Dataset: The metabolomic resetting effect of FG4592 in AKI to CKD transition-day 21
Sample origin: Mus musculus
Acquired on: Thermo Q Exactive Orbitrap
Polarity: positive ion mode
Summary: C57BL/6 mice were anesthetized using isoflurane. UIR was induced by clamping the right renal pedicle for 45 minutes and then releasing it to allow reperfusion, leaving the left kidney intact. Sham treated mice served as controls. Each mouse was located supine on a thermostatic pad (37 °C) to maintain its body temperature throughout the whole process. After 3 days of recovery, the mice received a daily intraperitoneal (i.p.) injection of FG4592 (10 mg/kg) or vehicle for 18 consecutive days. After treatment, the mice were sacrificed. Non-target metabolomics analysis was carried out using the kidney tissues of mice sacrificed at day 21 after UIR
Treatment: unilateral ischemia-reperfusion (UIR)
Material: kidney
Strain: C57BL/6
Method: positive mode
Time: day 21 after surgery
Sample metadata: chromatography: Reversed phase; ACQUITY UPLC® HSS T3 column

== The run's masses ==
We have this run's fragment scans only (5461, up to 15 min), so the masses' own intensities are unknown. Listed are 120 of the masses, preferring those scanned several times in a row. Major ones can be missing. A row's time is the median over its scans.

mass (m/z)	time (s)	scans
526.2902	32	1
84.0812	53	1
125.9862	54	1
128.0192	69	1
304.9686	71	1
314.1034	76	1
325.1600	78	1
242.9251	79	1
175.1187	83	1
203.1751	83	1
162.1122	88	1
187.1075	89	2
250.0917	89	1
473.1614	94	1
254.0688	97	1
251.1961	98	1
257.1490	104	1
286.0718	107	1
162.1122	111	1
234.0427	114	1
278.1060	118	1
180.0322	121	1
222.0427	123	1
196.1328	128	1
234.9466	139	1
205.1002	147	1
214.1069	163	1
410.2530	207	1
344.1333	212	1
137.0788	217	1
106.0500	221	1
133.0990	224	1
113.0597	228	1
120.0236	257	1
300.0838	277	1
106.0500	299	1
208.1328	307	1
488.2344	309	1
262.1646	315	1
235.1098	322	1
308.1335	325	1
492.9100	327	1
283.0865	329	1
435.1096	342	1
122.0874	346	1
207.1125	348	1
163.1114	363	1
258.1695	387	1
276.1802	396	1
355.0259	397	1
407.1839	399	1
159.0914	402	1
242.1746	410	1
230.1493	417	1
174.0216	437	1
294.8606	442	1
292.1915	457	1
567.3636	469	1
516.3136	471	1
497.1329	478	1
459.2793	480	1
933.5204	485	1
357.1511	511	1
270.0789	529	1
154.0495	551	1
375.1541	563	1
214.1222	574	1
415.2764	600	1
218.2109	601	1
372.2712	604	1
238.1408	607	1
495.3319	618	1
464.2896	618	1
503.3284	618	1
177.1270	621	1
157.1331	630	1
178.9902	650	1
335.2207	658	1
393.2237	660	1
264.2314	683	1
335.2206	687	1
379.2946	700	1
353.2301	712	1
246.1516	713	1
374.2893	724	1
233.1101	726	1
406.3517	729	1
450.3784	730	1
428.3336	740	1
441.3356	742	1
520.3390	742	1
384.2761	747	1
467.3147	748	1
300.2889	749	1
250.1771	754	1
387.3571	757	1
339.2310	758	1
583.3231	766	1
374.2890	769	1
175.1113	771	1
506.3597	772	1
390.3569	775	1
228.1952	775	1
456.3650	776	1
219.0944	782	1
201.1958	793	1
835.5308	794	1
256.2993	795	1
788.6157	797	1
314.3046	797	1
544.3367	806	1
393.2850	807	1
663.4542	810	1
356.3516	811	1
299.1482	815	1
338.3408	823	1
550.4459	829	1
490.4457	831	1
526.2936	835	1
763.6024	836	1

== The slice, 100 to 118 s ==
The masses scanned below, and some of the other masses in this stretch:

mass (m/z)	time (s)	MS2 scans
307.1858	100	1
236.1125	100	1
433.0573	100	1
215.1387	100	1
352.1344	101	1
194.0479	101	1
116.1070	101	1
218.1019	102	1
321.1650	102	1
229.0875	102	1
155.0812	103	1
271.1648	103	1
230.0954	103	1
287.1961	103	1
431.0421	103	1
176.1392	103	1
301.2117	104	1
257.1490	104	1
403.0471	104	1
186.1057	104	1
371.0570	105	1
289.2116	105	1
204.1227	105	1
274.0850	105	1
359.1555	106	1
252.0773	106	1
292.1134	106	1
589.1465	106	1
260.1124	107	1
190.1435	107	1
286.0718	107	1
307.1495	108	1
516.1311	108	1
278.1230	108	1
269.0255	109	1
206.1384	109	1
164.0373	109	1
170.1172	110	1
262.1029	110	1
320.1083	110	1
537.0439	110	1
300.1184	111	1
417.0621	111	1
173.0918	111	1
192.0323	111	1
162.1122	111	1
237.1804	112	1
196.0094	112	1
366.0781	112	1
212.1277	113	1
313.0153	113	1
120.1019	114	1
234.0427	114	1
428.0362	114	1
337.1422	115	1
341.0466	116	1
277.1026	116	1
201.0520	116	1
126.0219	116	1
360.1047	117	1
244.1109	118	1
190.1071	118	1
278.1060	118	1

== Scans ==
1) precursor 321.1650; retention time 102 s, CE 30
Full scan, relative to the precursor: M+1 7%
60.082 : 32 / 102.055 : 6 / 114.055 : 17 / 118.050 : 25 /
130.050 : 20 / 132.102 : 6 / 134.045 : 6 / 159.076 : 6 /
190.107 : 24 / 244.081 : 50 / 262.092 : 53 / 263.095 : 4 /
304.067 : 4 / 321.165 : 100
Composition C13H25N2O7+; not identified further. Estimated probability 0.98.
Peak formulas, by exact mass: 60.082 C3H10N+; 102.055 C4H8NO2+; 114.055 C5H8NO2+; 118.050 C4H8NO3+; 130.050 C5H8NO3+; 132.102 C6H14NO2+; 134.045 C4H8NO4+; 159.076 C6H11N2O3+; 190.107 C8H16NO4+; 244.081 C10H14NO6+; 262.092 C10H16NO7+ (loss of C3H9N); 321.165 C13H25N2O7+ (precursor)

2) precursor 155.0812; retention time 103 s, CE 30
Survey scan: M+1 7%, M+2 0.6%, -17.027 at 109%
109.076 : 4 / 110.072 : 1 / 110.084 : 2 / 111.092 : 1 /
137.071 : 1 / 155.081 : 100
Composition C7H11N2O2+; not identified further. Estimated probability 1.00.
Peak formulas, by exact mass: 109.076 C6H9N2+ (loss of CH2O2); 111.092 C6H11N2+ (loss of CO2); 137.071 C7H9N2O+ (loss of H2O); 155.081 C7H11N2O2+ (precursor)

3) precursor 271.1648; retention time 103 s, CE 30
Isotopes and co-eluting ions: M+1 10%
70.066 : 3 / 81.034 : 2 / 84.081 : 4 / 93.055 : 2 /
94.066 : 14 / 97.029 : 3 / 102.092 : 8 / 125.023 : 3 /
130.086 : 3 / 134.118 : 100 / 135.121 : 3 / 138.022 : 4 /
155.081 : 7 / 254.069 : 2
Ion formula probably C13H23N2O4+. Estimated probability 0.58.
Peak formulas, by exact mass: 84.081 C5H10N+; 94.066 C6H8N+; 102.092 C5H12NO+; 134.118 C6H16NO2+; 155.081 C7H11N2O2+

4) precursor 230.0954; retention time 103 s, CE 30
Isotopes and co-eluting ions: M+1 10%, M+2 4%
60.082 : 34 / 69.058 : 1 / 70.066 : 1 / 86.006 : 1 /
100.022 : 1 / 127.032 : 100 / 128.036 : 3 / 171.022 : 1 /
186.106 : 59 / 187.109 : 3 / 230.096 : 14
Ergothioneine, C9H16N3O2S, [M]+, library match (level 2). SMILES C[N+](C)(C)C(Cc1c[nH]c(=S)[nH]1)C(=O)O. Class: Organic acids and derivatives > Carboxylic acids and derivatives.
Peak formulas, by exact mass: 60.082 C3H10N+ protonated trimethylamine; 86.006 C3H4NS+; 127.032 C5H7N2S+; 171.022 C6H7N2O2S+ from *C(Cc1c[nH]c(=S)[nH]1)C(=O)O; 186.106 C8H16N3S+ (loss of CO2); 230.096 C9H16N3O2S+ (precursor)

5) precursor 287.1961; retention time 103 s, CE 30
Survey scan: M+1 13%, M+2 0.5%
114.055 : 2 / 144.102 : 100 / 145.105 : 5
Composition C14H27N2O4+; not identified further. Estimated probability 0.92. Likely class: Carboxylic acids and derivatives.
Peak formulas, by exact mass: 144.102 C7H14NO2+

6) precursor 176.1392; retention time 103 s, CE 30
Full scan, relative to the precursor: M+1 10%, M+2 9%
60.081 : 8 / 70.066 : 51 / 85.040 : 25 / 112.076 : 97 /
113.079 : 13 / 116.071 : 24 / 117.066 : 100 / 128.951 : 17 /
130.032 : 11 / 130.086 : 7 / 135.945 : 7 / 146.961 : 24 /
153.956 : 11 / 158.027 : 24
Composition C7H18N3O2+; not identified further. Estimated probability 0.98.
Peak formulas, by exact mass: 60.081 C3H10N+; 70.066 C4H8N+; 85.040 C3H5N2O+; 112.076 C6H10NO+; 116.071 C5H10NO2+ (loss of C2H8N2); 117.066 C4H9N2O2+ (loss of C3H9N); 130.086 C6H12NO2+ (loss of CH6N2)

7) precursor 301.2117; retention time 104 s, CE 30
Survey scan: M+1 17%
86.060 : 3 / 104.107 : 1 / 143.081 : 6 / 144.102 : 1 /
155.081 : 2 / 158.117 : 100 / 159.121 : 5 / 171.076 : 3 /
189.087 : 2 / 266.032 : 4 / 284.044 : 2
Ion formula probably C15H29N2O4+. Estimated probability 0.51.
Peak formulas, by exact mass: 143.081 C6H11N2O2+; 158.117 C8H16NO2+

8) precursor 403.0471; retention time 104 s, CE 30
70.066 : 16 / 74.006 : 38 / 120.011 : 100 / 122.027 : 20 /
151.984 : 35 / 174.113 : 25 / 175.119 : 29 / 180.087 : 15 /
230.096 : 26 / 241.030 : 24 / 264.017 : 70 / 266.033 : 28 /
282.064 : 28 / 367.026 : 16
Tentative formulas, best first: C18H10F3N4O2S+ 0.36. Low-mass fragments fit 174.113 C8H16NO3+.

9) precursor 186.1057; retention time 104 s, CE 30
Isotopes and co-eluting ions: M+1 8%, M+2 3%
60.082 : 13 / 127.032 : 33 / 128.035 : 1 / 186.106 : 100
Composition C8H16N3S+; not identified further. Possibly formed in the source. Estimated probability 1.00.
Peak formulas, by exact mass: 60.082 C3H10N+; 127.032 C5H7N2S+ (loss of C3H9N); 186.106 C8H16N3S+ (precursor)

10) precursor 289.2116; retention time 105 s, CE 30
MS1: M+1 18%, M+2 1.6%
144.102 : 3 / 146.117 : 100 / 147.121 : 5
Composition C14H29N2O4+; not identified further. Estimated probability 0.98. Likely class: Carboxylic acids and derivatives.
Peak formulas, by exact mass: 146.117 C7H16NO2+

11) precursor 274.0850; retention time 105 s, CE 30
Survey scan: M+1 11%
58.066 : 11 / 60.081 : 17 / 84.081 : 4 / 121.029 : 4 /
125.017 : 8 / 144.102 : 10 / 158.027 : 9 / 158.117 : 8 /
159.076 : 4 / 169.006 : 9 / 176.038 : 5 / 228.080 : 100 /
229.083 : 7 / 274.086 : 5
Best formula C10H15N3O4S as [M+H]+; not identified further.
Peak formulas, by exact mass: 58.066 C3H8N+; 60.081 C3H10N+; 121.029 C7H5O2+; 125.017 C5H5N2S+; 144.102 C7H14NO2+; 158.027 C6H8NO2S+; 158.117 C8H16NO2+; 159.076 C6H11N2O3+; 169.006 C6H5N2O2S+; 176.038 C6H10NO3S+ (loss of C4H6N2O); 228.080 C9H14N3O2S+ (loss of CH2O2); 274.086 C10H16N3O4S+ (precursor)

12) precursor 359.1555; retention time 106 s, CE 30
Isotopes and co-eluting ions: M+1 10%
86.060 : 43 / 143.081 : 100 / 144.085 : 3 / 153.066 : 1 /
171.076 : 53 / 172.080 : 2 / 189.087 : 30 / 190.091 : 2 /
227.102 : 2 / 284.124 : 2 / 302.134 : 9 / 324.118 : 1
Likely formula C14H22N4O7 ([M+H]+, ion C14H23N4O7+). Estimated probability 1.00. Likely class: Carboxylic acids and derivatives.
Candidates for C14H22N4O7 [M+H]+, with the chance of each: NCC(=O)N1CC(O)CC1C(=O)N1CC(O)CC1C(=O)NCC(=O)O (in silico): 17%; none of these: 83%
Peak formulas, by exact mass: 86.060 C4H8NO+; 143.081 C6H11N2O2+; 171.076 C7H11N2O3+; 189.087 C7H13N2O4+; 302.134 C12H20N3O6+ (loss of C2H3NO)

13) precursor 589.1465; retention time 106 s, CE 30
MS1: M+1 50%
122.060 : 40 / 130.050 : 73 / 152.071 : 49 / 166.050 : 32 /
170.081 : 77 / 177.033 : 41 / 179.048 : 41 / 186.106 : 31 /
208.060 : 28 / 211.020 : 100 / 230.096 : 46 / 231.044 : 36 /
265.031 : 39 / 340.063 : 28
Low-mass fragments fit 166.050 C8H8NO3+, 152.071 C8H10NO2+, 130.050 C5H8NO3+, 122.060 C7H8NO+.

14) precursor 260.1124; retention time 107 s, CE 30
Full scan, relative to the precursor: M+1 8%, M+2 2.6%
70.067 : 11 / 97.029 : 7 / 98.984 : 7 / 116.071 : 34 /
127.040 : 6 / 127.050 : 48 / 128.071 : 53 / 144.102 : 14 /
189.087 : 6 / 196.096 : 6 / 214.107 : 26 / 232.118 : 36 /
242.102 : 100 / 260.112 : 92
Composition C11H18NO6+; not identified further. This ion alone may not settle the call. Estimated probability 0.97.
Peak formulas, by exact mass: 97.029 C5H5O2+; 116.071 C5H10NO2+; 128.071 C6H10NO2+; 144.102 C7H14NO2+; 196.096 C10H14NO3+ (loss of CH2O2 + H2O); 214.107 C10H16NO4+ (loss of CH2O2); 232.118 C10H18NO5+ (loss of CO); 242.102 C11H16NO5+ (loss of H2O); 260.112 C11H18NO6+ (precursor)

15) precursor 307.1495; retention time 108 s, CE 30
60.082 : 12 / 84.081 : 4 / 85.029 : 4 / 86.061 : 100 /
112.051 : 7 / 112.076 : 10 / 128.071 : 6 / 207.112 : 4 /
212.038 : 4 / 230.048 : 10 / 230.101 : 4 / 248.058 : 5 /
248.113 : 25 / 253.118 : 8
Likely formula C12H22N2O7 ([M+H]+, ion C12H23N2O7+). Estimated probability 0.89. The spectrum may be mixed.
Peak formulas, by exact mass: 60.082 C3H10N+; 84.081 C5H10N+; 86.061 C4H8NO+; 112.076 C6H10NO+; 128.071 C6H10NO2+; 248.113 C10H18NO6+ (loss of C2H5NO); 253.118 C12H17N2O4+ (loss of 3 H2O)

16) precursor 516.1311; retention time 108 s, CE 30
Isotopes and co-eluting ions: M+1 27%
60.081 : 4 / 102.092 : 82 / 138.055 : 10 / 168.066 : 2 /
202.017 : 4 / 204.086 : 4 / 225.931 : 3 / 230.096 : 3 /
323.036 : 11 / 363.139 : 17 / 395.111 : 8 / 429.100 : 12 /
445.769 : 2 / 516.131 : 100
Low-mass fragments fit 138.055 C7H8NO2+, 102.092 C5H12NO+.

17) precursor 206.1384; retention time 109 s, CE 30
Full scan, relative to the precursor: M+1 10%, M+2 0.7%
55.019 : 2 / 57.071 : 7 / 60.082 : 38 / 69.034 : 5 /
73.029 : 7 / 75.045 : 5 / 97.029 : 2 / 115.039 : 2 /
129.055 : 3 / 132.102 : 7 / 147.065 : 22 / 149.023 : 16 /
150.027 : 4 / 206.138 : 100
Composition C9H20NO4+; not identified further. Estimated probability 1.00.
Candidates for C9H20NO4 [M]+, with the chance of each: C[N+](C)(C)CCC(=O)OCC(O)CO (in silico): 10%; COC(=O)CC(O)C(O)C[N+](C)(C)C (in silico): 7%; none of these: 83%
Peak formulas, by exact mass: 55.019 C3H3O+; 57.071 C4H9+; 60.082 C3H10N+; 69.034 C4H5O+; 73.029 C3H5O2+; 75.045 C3H7O2+; 97.029 C5H5O2+; 129.055 C6H9O3+; 132.102 C6H14NO2+ (loss of C3H6O2); 147.065 C6H11O4+ (loss of C3H9N); 206.138 C9H20NO4+ (precursor)

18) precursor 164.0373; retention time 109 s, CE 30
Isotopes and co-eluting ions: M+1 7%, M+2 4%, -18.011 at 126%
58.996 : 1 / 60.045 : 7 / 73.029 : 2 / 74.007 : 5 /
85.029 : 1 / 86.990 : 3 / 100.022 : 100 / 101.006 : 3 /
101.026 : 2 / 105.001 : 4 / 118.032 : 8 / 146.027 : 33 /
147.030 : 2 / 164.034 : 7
Level 3: related to the [M+H]+ ion of 3-hydroxypropionyl glycine, O=C(O)CNC(=O)CCO, with +S -O (+15.9772 Da). Formula C5H9NO3S, [M+H]+. Treat the relationship as a lead only.
Peak formulas, by exact mass: 58.996 C2H3S+; 73.029 C3H5O2+ (loss of C2H5NOS); 85.029 C4H5O2+ (loss of CH5NOS); 86.990 C3H3OS+ (loss of C2H7NO2); 100.022 C4H6NS+ (loss of CH2O2 + H2O); 101.006 C4H5OS+ (loss of CH5NO2); 105.001 C3H5O2S+ (loss of C2H5NO); 118.032 C4H8NOS+ (loss of CH2O2); 146.027 C5H8NO2S+ (loss of H2O)

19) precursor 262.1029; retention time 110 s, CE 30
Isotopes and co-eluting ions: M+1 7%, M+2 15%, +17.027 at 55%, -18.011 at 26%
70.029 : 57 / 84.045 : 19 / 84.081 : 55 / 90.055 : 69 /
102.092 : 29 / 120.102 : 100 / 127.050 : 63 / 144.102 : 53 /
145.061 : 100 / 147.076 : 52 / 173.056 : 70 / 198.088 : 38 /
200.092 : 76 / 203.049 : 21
Likely formula C9H15N3O6 ([M+H]+, ion C9H16N3O6+). Estimated probability 0.99.
Peak formulas, by exact mass: 70.029 C3H4NO+; 84.045 C4H6NO+; 84.081 C5H10N+; 90.055 C3H8NO2+; 102.092 C5H12NO+; 120.102 C5H14NO2+; 127.050 C5H7N2O2+; 144.102 C7H14NO2+; 145.061 C5H9N2O3+; 147.076 C5H11N2O3+; 173.056 C6H9N2O4+ (loss of C3H7NO2); 198.088 C8H12N3O3+ (loss of CH2O2 + H2O)

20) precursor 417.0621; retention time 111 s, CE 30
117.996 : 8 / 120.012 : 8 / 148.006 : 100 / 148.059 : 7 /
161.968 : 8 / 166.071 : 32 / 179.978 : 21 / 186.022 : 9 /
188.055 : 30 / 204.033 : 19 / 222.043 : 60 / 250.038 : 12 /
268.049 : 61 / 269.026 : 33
Tentative formulas, best first: C14H18N4O7PS+ 0.24.

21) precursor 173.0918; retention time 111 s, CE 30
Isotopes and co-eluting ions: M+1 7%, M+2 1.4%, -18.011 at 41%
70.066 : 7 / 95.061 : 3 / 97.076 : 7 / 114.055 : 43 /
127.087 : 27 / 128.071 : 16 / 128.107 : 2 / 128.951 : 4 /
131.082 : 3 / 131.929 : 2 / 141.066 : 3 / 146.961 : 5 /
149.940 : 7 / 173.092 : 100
Composition C7H13N2O3+; not identified further. Estimated probability 1.00.
Peak formulas, by exact mass: 70.066 C4H8N+; 95.061 C5H7N2+ (loss of C2H6O3); 97.076 C5H9N2+ (loss of C2H4O3); 114.055 C5H8NO2+ (loss of C2H5NO); 127.087 C6H11N2O+ (loss of CH2O2); 128.071 C6H10NO2+ (loss of CH3NO); 131.082 C5H11N2O2+ (loss of C2H2O); 141.066 C6H9N2O2+ (loss of CH4O); 173.092 C7H13N2O3+ (precursor)

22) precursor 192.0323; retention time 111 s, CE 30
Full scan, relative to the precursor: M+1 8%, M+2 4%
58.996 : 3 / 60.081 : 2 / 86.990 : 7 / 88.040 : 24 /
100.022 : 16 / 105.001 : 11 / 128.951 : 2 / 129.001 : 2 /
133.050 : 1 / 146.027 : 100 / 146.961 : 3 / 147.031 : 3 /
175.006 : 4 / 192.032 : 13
Composition C6H10NO4S+; not identified further. Estimated probability 1.00. Likely class: Carboxylic acids and derivatives.
Peak formulas, by exact mass: 86.990 C3H3OS+; 88.040 C3H6NO2+; 100.022 C4H6NS+ (loss of C2H4O4); 105.001 C3H5O2S+ (loss of C3H5NO2); 146.027 C5H8NO2S+ (loss of CH2O2); 192.032 C6H10NO4S+ (precursor)

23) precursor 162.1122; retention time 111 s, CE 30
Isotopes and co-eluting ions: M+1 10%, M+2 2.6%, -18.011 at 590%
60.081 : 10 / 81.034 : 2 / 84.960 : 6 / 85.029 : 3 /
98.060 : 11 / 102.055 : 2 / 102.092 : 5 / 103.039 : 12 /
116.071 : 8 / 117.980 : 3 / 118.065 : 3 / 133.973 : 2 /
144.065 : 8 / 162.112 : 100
Composition C7H16NO3+; not identified further. Estimated probability 0.98. Likely class: Organonitrogen compounds.
Peak formulas, by exact mass: 60.081 C3H10N+; 81.034 C5H5O+; 85.029 C4H5O2+; 98.060 C5H8NO+; 102.055 C4H8NO2+ (loss of C3H8O); 102.092 C5H12NO+ (loss of C2H4O2); 103.039 C4H7O3+ (loss of C3H9N); 116.071 C5H10NO2+ (loss of C2H6O); 162.112 C7H16NO3+ (precursor)

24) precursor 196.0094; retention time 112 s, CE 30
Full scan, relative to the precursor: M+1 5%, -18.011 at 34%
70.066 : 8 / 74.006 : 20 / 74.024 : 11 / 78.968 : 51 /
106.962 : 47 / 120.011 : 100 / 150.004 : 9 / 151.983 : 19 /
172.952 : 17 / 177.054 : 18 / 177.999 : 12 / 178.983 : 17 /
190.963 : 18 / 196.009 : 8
Likely formula C5H9NO3S2 ([M+H]+, ion C5H10NO3S2+). Estimated probability 0.80. Likely class: Carboxylic acids and derivatives.
Candidates for C5H9NO3S2 [M+H]+, with the chance of each: NC(CSSCC=O)C(=O)O (in silico): 17%; 3-(acetyldisulfanyl)-2-aminopropanoic acid, CC(=O)SSCC(N)C(=O)O: 3%; none of these: 80%
Peak formulas, by exact mass: 70.066 C4H8N+; 74.006 C2H4NS+; 74.024 C2H4NO2+; 78.968 CH3S2+; 106.962 C2H3OS2+ (loss of C3H7NO2); 120.011 C3H6NO2S+ (loss of C2H4OS); 150.004 C4H8NOS2+ (loss of CH2O2); 151.983 C3H6NO2S2+ (loss of C2H4O); 177.999 C5H8NO2S2+ (loss of H2O); 178.983 C5H7O3S2+ (loss of NH3); 196.009 C5H10NO3S2+ (precursor)

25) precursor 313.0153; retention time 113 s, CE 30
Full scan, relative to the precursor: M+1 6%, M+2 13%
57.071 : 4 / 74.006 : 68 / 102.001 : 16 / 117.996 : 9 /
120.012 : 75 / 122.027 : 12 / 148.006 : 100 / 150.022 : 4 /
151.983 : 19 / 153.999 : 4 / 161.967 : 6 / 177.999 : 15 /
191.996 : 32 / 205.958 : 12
Likely formula C8H12N2O7S2 ([M+H]+, ion C8H13N2O7S2+). Estimated probability 1.00. Likely class: Carboxylic acids and derivatives.
Candidates for C8H12N2O7S2 [M+H]+, with the chance of each: NC(CSSCC(NC(=O)C(=O)O)C(=O)O)C(=O)O: 46%; NC(CSSCC(N)C(=O)OC(=O)O)C(=O)OC=O: 5%; none of these: 49%
Peak formulas, by exact mass: 57.071 C4H9+; 74.006 C2H4NS+; 102.001 C3H4NOS+; 117.996 C3H4NO2S+; 120.012 C3H6NO2S+; 122.027 C3H8NO2S+; 148.006 C4H6NO3S+; 150.022 C4H8NO3S+; 191.996 C5H6NO5S+; 205.958 C5H4NO4S2+

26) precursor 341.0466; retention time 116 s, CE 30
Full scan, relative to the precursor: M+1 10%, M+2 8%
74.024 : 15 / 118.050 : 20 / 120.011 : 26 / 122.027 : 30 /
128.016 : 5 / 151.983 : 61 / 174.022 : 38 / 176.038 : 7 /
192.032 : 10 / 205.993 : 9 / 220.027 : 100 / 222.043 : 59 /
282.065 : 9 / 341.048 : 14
Likely formula C10H16N2O7S2 ([M+H]+, ion C10H17N2O7S2+). Estimated probability 0.99. Likely class: Carboxylic acids and derivatives.
Candidates for C10H16N2O7S2 [M+H]+, with the chance of each: NC(CSSC(C(=O)CCC(=O)O)C(N)C(=O)O)C(=O)O: 9%; NC(CSSCC(NC(=O)CCC(=O)O)C(=O)O)C(=O)O (in silico): 7%; none of these: 84%
Peak formulas, by exact mass: 74.024 C2H4NO2+; 118.050 C4H8NO3+; 120.011 C3H6NO2S+; 122.027 C3H8NO2S+; 128.016 C5H6NOS+; 174.022 C6H8NO3S+; 176.038 C6H10NO3S+; 192.032 C6H10NO4S+; 205.993 C6H8NO3S2+; 220.027 C7H10NO5S+; 222.043 C7H12NO5S+; 282.065 C9H16NO7S+ (loss of CHNS); 341.048 C10H17N2O7S2+ (precursor)

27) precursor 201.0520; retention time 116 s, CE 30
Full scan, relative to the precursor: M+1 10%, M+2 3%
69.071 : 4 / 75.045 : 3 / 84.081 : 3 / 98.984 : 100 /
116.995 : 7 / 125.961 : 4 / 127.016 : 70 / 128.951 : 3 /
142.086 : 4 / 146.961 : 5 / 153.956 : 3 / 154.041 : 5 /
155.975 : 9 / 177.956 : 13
Likely formula C5H13O6P ([M+H]+, ion C5H14O6P+). Estimated probability 0.91.
Candidates for C5H13O6P [M+H]+, with the chance of each: 1,3-dihydroxypropan-2-yl ethyl hydrogen phosphate, CCOP(=O)(O)OC(CO)CO: 9%; 2,3-dihydroxypropyl ethyl hydrogen phosphate, CCOP(=O)(O)OCC(O)CO: 8%; none of these: 83%
Peak formulas, by exact mass: 69.071 C5H9+; 98.984 H4O4P+; 116.995 H6O5P+ (loss of C5H8O); 127.016 C2H8O4P+ (loss of C3H6O2)

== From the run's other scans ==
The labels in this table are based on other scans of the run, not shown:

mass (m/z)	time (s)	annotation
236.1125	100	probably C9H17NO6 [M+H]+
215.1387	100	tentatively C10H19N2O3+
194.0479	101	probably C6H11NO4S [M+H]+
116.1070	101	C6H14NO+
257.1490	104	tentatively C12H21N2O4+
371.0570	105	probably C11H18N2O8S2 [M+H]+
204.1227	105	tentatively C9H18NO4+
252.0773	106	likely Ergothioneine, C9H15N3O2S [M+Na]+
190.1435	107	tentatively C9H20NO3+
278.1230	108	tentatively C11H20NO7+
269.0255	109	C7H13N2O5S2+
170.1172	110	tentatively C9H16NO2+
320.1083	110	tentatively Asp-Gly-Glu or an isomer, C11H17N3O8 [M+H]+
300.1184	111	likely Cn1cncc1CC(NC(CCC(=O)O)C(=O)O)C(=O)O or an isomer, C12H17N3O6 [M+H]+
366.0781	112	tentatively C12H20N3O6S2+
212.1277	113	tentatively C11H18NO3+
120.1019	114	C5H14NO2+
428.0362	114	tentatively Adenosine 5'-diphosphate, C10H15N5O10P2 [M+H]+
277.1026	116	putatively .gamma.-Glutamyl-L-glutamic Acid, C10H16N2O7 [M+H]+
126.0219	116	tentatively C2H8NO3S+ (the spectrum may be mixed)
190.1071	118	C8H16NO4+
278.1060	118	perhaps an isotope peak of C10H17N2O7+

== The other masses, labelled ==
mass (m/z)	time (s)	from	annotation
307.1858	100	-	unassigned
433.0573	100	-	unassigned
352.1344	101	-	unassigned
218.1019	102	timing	probably [M+H-H2O]+ of the molecule that gives 236.1125 (C9H17NO6)
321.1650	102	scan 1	C13H25N2O7+
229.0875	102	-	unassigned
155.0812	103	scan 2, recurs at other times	C7H11N2O2+ (perhaps background, or a peak's tail)
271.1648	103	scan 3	tentatively C13H23N2O4+
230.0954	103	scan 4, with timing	putatively Ergothioneine, C9H16N3O2S [M]+, though it may just be [M+H]+ of the molecule that gives 252.0773 (likely Ergothioneine)
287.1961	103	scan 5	C14H27N2O4+
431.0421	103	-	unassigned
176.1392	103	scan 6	C7H18N3O2+
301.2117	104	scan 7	tentatively C15H29N2O4+
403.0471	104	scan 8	unassigned
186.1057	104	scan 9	C8H16N3S+
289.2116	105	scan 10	C14H29N2O4+
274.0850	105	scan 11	probably C10H15N3O4S [M+H]+
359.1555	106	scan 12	probably C14H22N4O7 [M+H]+
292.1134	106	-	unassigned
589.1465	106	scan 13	unassigned
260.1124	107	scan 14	probably C11H18NO6+
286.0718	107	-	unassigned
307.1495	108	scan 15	probably C12H22N2O7 [M+H]+ (the spectrum may be mixed)
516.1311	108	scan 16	unassigned
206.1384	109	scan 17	C9H20NO4+
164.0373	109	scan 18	probably C5H9NO3S [M+H]+
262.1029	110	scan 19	probably C9H15N3O6 [M+H]+
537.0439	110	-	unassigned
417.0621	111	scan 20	unassigned
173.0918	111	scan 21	C7H13N2O3+
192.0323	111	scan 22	C6H10NO4S+
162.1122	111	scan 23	C7H16NO3+
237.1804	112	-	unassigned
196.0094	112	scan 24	probably C5H9NO3S2 [M+H]+
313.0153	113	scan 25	probably C8H12N2O7S2 [M+H]+
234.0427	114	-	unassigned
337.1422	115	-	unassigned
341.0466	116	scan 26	probably C10H16N2O7S2 [M+H]+
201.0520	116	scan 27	probably C5H13O6P [M+H]+
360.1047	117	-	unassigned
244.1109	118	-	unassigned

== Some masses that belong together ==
- At 100 s, 2 masses probably come from one molecule, C9H17NO6: 236.1125 [M+H]+ and 218.1019 [M+H-H2O]+.